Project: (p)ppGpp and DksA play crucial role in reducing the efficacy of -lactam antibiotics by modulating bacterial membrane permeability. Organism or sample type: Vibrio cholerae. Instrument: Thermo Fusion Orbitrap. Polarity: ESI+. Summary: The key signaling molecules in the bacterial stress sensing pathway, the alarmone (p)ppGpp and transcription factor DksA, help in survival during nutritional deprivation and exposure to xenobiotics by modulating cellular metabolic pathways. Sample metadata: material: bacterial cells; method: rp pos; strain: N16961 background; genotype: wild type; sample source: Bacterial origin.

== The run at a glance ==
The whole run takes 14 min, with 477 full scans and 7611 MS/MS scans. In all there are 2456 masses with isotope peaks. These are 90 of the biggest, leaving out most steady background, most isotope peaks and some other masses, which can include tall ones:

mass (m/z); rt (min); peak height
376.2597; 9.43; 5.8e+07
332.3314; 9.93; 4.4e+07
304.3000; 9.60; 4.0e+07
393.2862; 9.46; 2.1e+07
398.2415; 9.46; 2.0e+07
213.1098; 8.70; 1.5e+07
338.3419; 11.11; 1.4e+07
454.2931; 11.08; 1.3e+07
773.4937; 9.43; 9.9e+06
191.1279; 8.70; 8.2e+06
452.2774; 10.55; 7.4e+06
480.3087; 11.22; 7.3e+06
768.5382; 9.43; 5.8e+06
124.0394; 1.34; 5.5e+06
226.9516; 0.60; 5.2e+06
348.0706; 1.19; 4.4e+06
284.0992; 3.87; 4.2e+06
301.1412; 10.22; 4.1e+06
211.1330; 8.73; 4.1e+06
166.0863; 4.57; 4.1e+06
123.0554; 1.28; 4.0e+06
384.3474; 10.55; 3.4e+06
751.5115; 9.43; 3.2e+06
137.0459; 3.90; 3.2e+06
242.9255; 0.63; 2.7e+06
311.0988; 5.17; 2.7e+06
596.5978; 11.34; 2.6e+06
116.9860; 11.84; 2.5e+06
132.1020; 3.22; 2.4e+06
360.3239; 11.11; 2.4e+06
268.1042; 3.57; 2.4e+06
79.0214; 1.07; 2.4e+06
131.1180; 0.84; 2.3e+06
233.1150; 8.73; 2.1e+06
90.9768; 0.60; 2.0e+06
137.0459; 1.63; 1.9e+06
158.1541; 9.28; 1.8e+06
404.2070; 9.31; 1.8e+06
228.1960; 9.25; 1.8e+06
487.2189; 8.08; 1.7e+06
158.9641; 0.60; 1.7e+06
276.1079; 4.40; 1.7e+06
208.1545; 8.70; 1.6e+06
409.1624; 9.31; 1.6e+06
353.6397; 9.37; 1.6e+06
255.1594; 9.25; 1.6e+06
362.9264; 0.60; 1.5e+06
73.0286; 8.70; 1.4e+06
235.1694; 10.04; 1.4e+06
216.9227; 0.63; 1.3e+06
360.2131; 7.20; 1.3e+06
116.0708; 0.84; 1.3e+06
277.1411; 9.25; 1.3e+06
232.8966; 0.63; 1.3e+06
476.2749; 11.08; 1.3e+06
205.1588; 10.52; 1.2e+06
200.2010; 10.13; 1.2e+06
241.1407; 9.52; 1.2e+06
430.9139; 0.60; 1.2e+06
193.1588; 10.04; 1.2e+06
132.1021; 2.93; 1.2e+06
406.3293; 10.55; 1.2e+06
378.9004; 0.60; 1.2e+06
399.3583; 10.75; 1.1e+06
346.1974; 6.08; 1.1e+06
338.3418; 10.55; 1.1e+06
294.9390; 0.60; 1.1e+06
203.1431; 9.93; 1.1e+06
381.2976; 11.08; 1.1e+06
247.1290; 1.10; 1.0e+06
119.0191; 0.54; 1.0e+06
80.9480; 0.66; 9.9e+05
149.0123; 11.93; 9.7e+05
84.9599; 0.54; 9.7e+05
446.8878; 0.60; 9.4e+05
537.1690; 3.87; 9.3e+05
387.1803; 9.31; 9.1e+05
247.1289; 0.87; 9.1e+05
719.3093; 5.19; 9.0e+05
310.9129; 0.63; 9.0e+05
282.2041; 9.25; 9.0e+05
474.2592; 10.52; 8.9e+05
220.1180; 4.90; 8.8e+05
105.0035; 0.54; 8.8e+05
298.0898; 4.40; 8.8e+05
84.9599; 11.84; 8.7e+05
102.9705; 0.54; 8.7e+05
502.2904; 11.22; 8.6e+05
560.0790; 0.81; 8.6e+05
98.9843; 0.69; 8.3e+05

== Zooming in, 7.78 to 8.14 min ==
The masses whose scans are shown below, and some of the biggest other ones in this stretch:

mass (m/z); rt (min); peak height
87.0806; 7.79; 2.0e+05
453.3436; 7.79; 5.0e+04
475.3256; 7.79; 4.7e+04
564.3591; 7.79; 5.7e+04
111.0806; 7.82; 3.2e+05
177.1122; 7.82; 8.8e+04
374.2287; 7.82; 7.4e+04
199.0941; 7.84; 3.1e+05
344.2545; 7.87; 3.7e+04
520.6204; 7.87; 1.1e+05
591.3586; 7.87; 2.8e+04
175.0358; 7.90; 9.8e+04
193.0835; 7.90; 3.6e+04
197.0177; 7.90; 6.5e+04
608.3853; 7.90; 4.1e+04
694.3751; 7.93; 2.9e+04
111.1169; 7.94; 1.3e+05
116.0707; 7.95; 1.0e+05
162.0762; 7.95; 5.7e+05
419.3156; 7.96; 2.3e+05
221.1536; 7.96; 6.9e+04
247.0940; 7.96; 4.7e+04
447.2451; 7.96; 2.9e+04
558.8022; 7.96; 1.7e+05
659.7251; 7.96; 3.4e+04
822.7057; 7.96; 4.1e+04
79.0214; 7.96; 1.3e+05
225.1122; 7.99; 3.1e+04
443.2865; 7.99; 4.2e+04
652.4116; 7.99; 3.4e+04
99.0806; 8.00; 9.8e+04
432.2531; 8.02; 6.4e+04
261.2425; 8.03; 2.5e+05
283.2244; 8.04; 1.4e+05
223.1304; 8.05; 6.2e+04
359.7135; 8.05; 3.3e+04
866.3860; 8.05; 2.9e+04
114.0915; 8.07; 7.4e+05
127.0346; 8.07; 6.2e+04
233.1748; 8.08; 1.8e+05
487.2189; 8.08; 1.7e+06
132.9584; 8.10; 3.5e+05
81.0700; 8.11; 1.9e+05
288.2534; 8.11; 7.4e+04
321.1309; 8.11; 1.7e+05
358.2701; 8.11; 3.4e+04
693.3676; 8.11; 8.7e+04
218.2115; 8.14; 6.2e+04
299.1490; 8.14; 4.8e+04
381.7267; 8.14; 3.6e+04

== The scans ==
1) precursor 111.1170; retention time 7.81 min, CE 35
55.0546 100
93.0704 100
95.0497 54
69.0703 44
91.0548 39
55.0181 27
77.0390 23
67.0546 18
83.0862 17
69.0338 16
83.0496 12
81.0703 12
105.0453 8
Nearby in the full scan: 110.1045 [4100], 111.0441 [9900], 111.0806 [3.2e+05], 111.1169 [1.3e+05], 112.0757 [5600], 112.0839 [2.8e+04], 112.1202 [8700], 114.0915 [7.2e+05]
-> Neutral losses: C3H6 to 69.0703, C4H8 to 55.0546. Fragments: 69.0703 C5H9+, 55.0546 C4H7+. Composition C8H15+; not identified further. The spectrum may be mixed.

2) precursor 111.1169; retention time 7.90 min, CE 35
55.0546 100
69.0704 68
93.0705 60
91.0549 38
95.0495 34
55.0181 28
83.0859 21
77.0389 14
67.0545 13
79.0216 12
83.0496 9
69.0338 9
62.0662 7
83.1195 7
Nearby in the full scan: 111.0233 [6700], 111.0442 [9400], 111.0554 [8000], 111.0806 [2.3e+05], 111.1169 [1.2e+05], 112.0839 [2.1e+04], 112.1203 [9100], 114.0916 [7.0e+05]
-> Assigned ions: 83.0859 C6H11+, 69.0704 C5H9+, 67.0545 C5H7+, 55.0546 C4H7+. Composition C8H15+; not identified further. Estimated probability 1.00.

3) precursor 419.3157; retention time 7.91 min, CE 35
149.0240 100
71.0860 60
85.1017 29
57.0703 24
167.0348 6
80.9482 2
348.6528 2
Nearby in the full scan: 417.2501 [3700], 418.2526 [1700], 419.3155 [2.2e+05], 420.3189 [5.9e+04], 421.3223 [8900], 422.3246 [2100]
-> C26H43O4+ fits the precursor's mass; [M+H]+ of C26H42O4. Structure not assigned.

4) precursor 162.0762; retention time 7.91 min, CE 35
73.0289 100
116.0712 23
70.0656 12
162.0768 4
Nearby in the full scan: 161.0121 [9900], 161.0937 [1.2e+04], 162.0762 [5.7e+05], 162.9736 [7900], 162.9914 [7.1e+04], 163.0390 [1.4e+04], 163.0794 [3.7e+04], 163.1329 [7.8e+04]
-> Fragment formulas: 116.0712 C5H10NO2+, 73.0289 C3H5O2+. Composition C6H12NO4+; not identified further. Estimated probability 0.99.

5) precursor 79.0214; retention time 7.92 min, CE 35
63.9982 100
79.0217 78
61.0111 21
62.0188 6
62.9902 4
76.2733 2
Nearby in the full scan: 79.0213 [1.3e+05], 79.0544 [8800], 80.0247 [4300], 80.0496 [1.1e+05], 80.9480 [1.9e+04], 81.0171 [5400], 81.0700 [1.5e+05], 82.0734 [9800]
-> Neutral losses: H2O to 61.0111. Fragments: 62.9902 CH3OS+, 61.0111 C2H5S+. Best structure, with high confidence: Dimethyl sulfoxide, C[S+](C)[O-] (C2H6OS, [M+H]+). Estimated probability 0.90.
Structure candidates for C2H6OS [M+H]+, most likely first:
Dimethyl sulfoxide, C[S+](C)[O-] 0.90
not listed 0.10

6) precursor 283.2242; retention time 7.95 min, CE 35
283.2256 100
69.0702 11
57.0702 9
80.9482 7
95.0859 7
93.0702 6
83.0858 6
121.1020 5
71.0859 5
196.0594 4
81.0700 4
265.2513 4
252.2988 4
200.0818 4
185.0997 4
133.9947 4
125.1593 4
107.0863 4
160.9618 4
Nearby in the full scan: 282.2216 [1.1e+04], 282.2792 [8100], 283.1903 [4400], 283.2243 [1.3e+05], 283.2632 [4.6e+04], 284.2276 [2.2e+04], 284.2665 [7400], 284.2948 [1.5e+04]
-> C15H32NaO3+; most likely C15H32O3 as [M+Na]+. No structure assigned. Estimated probability 0.90. Class: Organooxygen compounds. This ion alone may not settle the call.

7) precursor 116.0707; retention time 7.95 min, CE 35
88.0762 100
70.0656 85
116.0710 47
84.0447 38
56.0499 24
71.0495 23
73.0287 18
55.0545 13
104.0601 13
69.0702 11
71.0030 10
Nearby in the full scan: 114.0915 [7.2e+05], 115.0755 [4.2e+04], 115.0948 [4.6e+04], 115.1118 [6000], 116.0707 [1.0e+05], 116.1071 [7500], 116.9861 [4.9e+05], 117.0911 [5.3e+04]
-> Assigned ions: 88.0762 C4H10NO+, 84.0447 C4H6NO+, 70.0656 C4H8N+. Composition C5H10NO2+; not identified further. Estimated probability 0.99.

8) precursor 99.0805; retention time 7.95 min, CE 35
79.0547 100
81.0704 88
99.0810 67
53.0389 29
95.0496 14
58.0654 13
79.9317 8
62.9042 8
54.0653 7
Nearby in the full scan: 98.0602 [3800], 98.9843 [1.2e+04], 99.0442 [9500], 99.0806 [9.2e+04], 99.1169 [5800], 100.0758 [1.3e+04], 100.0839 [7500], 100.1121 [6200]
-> Neutral losses: H2O to 81.0704, C2H6O to 53.0389. Assigned product ions: 81.0704 C6H9+, 53.0389 C4H5+. C6H11O+; most likely C6H10O as [M+H]+. No structure assigned.

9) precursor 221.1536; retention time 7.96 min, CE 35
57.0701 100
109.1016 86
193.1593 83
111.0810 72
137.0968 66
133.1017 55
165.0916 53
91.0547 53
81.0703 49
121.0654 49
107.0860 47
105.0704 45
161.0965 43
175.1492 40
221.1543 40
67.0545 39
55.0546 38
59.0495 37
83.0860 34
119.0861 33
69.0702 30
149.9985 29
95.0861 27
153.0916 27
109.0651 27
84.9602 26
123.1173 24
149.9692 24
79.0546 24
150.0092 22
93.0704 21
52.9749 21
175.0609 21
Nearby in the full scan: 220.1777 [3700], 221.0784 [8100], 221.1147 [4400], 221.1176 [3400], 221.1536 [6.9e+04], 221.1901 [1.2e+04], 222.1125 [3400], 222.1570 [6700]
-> Fragment formulas: 193.1593 C13H21O+, 109.1016 C8H13+, 57.0701 C4H9+. Composition C14H21O2+; not identified further. Estimated probability 1.00.

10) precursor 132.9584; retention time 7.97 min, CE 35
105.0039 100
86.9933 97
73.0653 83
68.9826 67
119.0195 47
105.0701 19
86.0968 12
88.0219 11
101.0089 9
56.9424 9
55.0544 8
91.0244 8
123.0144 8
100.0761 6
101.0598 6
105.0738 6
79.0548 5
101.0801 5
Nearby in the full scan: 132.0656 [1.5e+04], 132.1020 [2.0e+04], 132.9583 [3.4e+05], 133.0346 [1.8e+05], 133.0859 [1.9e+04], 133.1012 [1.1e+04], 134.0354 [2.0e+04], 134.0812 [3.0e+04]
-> No formula scored well. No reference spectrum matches.

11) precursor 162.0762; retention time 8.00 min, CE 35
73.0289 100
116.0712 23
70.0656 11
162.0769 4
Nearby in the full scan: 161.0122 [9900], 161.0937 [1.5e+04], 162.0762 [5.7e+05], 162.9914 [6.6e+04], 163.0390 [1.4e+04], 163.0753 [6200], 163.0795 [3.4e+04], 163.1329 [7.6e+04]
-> Fragment formulas: 116.0712 C5H10NO2+, 73.0289 C3H5O2+, 70.0656 C4H8N+. Composition C6H12NO4+; not identified further. Estimated probability 0.99.

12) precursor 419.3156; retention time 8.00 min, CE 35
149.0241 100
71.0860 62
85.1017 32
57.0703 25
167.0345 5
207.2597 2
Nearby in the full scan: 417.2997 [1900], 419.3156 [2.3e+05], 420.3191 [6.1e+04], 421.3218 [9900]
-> Peaks explained: 167.0345 C8H7O4+, 149.0241 C8H5O3+, 85.1017 C6H13+, 71.0860 C5H11+, 57.0703 C4H9+. C26H43O4+ fits the precursor's mass; [M+H]+ of C26H42O4. Structure not assigned.

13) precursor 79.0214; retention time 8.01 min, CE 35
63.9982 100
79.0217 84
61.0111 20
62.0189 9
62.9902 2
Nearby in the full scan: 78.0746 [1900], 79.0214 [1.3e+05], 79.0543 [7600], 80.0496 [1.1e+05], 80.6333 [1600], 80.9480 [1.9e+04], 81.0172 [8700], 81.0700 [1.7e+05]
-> Neutral losses: H2O to 61.0111. Best structure, with high confidence: Dimethyl sulfoxide, C[S+](C)[O-] (C2H6OS, [M+H]+). Estimated probability 0.90.
Structure candidates for C2H6OS [M+H]+, most likely first:
Dimethyl sulfoxide, C[S+](C)[O-] 0.90
not listed 0.10

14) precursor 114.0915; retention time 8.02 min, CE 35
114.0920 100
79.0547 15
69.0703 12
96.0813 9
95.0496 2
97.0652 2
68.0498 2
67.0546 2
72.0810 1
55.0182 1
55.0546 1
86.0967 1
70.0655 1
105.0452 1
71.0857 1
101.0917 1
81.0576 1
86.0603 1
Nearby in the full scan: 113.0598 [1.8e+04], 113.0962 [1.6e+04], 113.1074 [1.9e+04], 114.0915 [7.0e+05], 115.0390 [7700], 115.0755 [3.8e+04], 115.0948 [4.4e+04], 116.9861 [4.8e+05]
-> Assigned ions: 97.0652 C6H9O+, 96.0813 C6H10N+, 79.0547 C6H7+, 69.0703 C5H9+, 68.0498 C4H6N+, 67.0546 C5H7+. Composition C6H12NO+; not identified further. Estimated probability 1.00.

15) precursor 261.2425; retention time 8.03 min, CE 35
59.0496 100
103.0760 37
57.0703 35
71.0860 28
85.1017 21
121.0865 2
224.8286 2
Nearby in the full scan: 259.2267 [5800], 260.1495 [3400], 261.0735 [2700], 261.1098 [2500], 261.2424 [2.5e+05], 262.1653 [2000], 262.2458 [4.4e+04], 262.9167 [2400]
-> C15H33O3+; most likely C15H32O3 as [M+H]+. No structure assigned. Estimated probability 0.97. Class: Organooxygen compounds.
Structure candidates for C15H32O3 [M+H]+, most likely first:
1-[2-(2-methoxyethoxy)ethoxy]decane, CCCCCCCCCCOCCOCCOC 0.45
not listed 0.55

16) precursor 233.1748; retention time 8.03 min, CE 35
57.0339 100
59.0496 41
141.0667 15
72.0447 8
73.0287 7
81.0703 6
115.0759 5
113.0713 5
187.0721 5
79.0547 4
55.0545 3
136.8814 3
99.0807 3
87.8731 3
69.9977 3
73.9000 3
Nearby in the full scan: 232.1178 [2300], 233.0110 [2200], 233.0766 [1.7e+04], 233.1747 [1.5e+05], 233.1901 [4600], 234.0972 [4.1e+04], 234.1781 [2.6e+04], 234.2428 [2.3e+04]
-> Assigned product ions: 59.0496 C3H7O+, 57.0339 C3H5O+. Composition C12H25O4+; not identified further. Estimated probability 0.92.

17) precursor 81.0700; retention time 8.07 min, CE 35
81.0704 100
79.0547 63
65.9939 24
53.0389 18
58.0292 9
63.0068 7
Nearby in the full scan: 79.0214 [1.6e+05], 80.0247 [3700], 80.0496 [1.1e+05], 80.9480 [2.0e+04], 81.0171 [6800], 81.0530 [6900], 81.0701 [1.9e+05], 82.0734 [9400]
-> Neutral losses: C2H4 to 53.0389. Composition C6H9+; not identified further. A better scan would help confirm this.

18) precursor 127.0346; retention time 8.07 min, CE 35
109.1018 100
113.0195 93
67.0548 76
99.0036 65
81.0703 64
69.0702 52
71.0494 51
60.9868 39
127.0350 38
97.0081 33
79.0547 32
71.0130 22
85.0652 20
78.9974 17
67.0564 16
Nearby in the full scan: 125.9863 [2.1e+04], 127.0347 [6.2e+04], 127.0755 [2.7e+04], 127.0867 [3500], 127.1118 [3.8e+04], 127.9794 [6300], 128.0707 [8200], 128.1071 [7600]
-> Neutral losses: C2H4 to 99.0036. Fragments with one fitting formula: 67.0548 C5H7+. No formula scored well. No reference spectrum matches. The spectrum may be mixed.

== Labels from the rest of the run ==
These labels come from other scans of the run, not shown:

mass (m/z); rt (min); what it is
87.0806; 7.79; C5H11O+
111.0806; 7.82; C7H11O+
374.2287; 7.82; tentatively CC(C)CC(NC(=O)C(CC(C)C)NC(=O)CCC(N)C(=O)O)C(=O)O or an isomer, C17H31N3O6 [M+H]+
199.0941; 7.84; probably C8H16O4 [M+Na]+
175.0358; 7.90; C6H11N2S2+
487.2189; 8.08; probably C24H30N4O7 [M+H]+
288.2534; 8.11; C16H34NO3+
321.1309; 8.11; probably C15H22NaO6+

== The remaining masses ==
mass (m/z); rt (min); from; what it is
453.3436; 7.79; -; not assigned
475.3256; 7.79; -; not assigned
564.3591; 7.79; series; probably an ethoxylated polymer, one of a series 44.026 Da apart in neutral mass
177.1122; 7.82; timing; probably [M+H]+ of the molecule that gives 199.0941 (C8H16O4)
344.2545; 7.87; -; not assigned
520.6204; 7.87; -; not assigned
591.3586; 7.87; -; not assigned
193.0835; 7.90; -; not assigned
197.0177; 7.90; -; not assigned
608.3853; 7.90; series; probably an ethoxylated polymer, one of a series 44.026 Da apart in neutral mass
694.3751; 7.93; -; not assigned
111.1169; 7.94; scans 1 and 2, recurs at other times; probably C8H15+ (the spectrum may be mixed) (perhaps background, or a peak's tail)
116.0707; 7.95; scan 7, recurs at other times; C5H10NO2+ (perhaps background, or a peak's tail)
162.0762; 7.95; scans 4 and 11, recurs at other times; C6H12NO4+ (perhaps background, or a peak's tail)
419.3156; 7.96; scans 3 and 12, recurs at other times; probably C26H42O4 [M+H]+ (perhaps background, or a peak's tail)
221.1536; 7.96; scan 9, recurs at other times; C14H21O2+ (perhaps background, or a peak's tail)
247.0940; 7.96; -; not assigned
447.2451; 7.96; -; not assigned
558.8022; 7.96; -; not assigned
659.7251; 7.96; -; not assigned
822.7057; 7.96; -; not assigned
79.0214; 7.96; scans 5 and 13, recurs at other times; Dimethyl sulfoxide, C2H6OS [M+H]+, usually a lab contaminant (perhaps background, or a peak's tail)
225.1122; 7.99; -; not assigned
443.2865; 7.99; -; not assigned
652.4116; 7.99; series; probably an ethoxylated polymer, one of a series 44.026 Da apart in neutral mass
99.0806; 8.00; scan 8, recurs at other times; probably C6H10O [M+H]+ (perhaps background, or a peak's tail)
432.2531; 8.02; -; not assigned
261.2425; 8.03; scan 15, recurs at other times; probably C15H32O3 [M+H]+ (perhaps background, or a peak's tail)
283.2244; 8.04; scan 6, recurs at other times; probably C15H32O3 [M+Na]+ (perhaps background, or a peak's tail)
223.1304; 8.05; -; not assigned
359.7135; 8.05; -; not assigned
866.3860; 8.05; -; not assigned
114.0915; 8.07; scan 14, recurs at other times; C6H12NO+ (perhaps background, or a peak's tail)
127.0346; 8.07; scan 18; not assigned
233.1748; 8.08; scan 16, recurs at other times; C12H25O4+ (perhaps background, or a peak's tail)
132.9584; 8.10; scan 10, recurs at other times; not assigned (perhaps background, or a peak's tail)
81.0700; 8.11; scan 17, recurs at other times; probably C6H9+ (perhaps background, or a peak's tail)
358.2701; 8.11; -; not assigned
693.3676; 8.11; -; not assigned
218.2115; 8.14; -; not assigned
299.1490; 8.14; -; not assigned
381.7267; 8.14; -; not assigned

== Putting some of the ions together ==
- At 7.84 min, 2 masses probably come from one molecule, C8H16O4: 199.0941 [M+Na]+ and 177.1122 [M+H]+.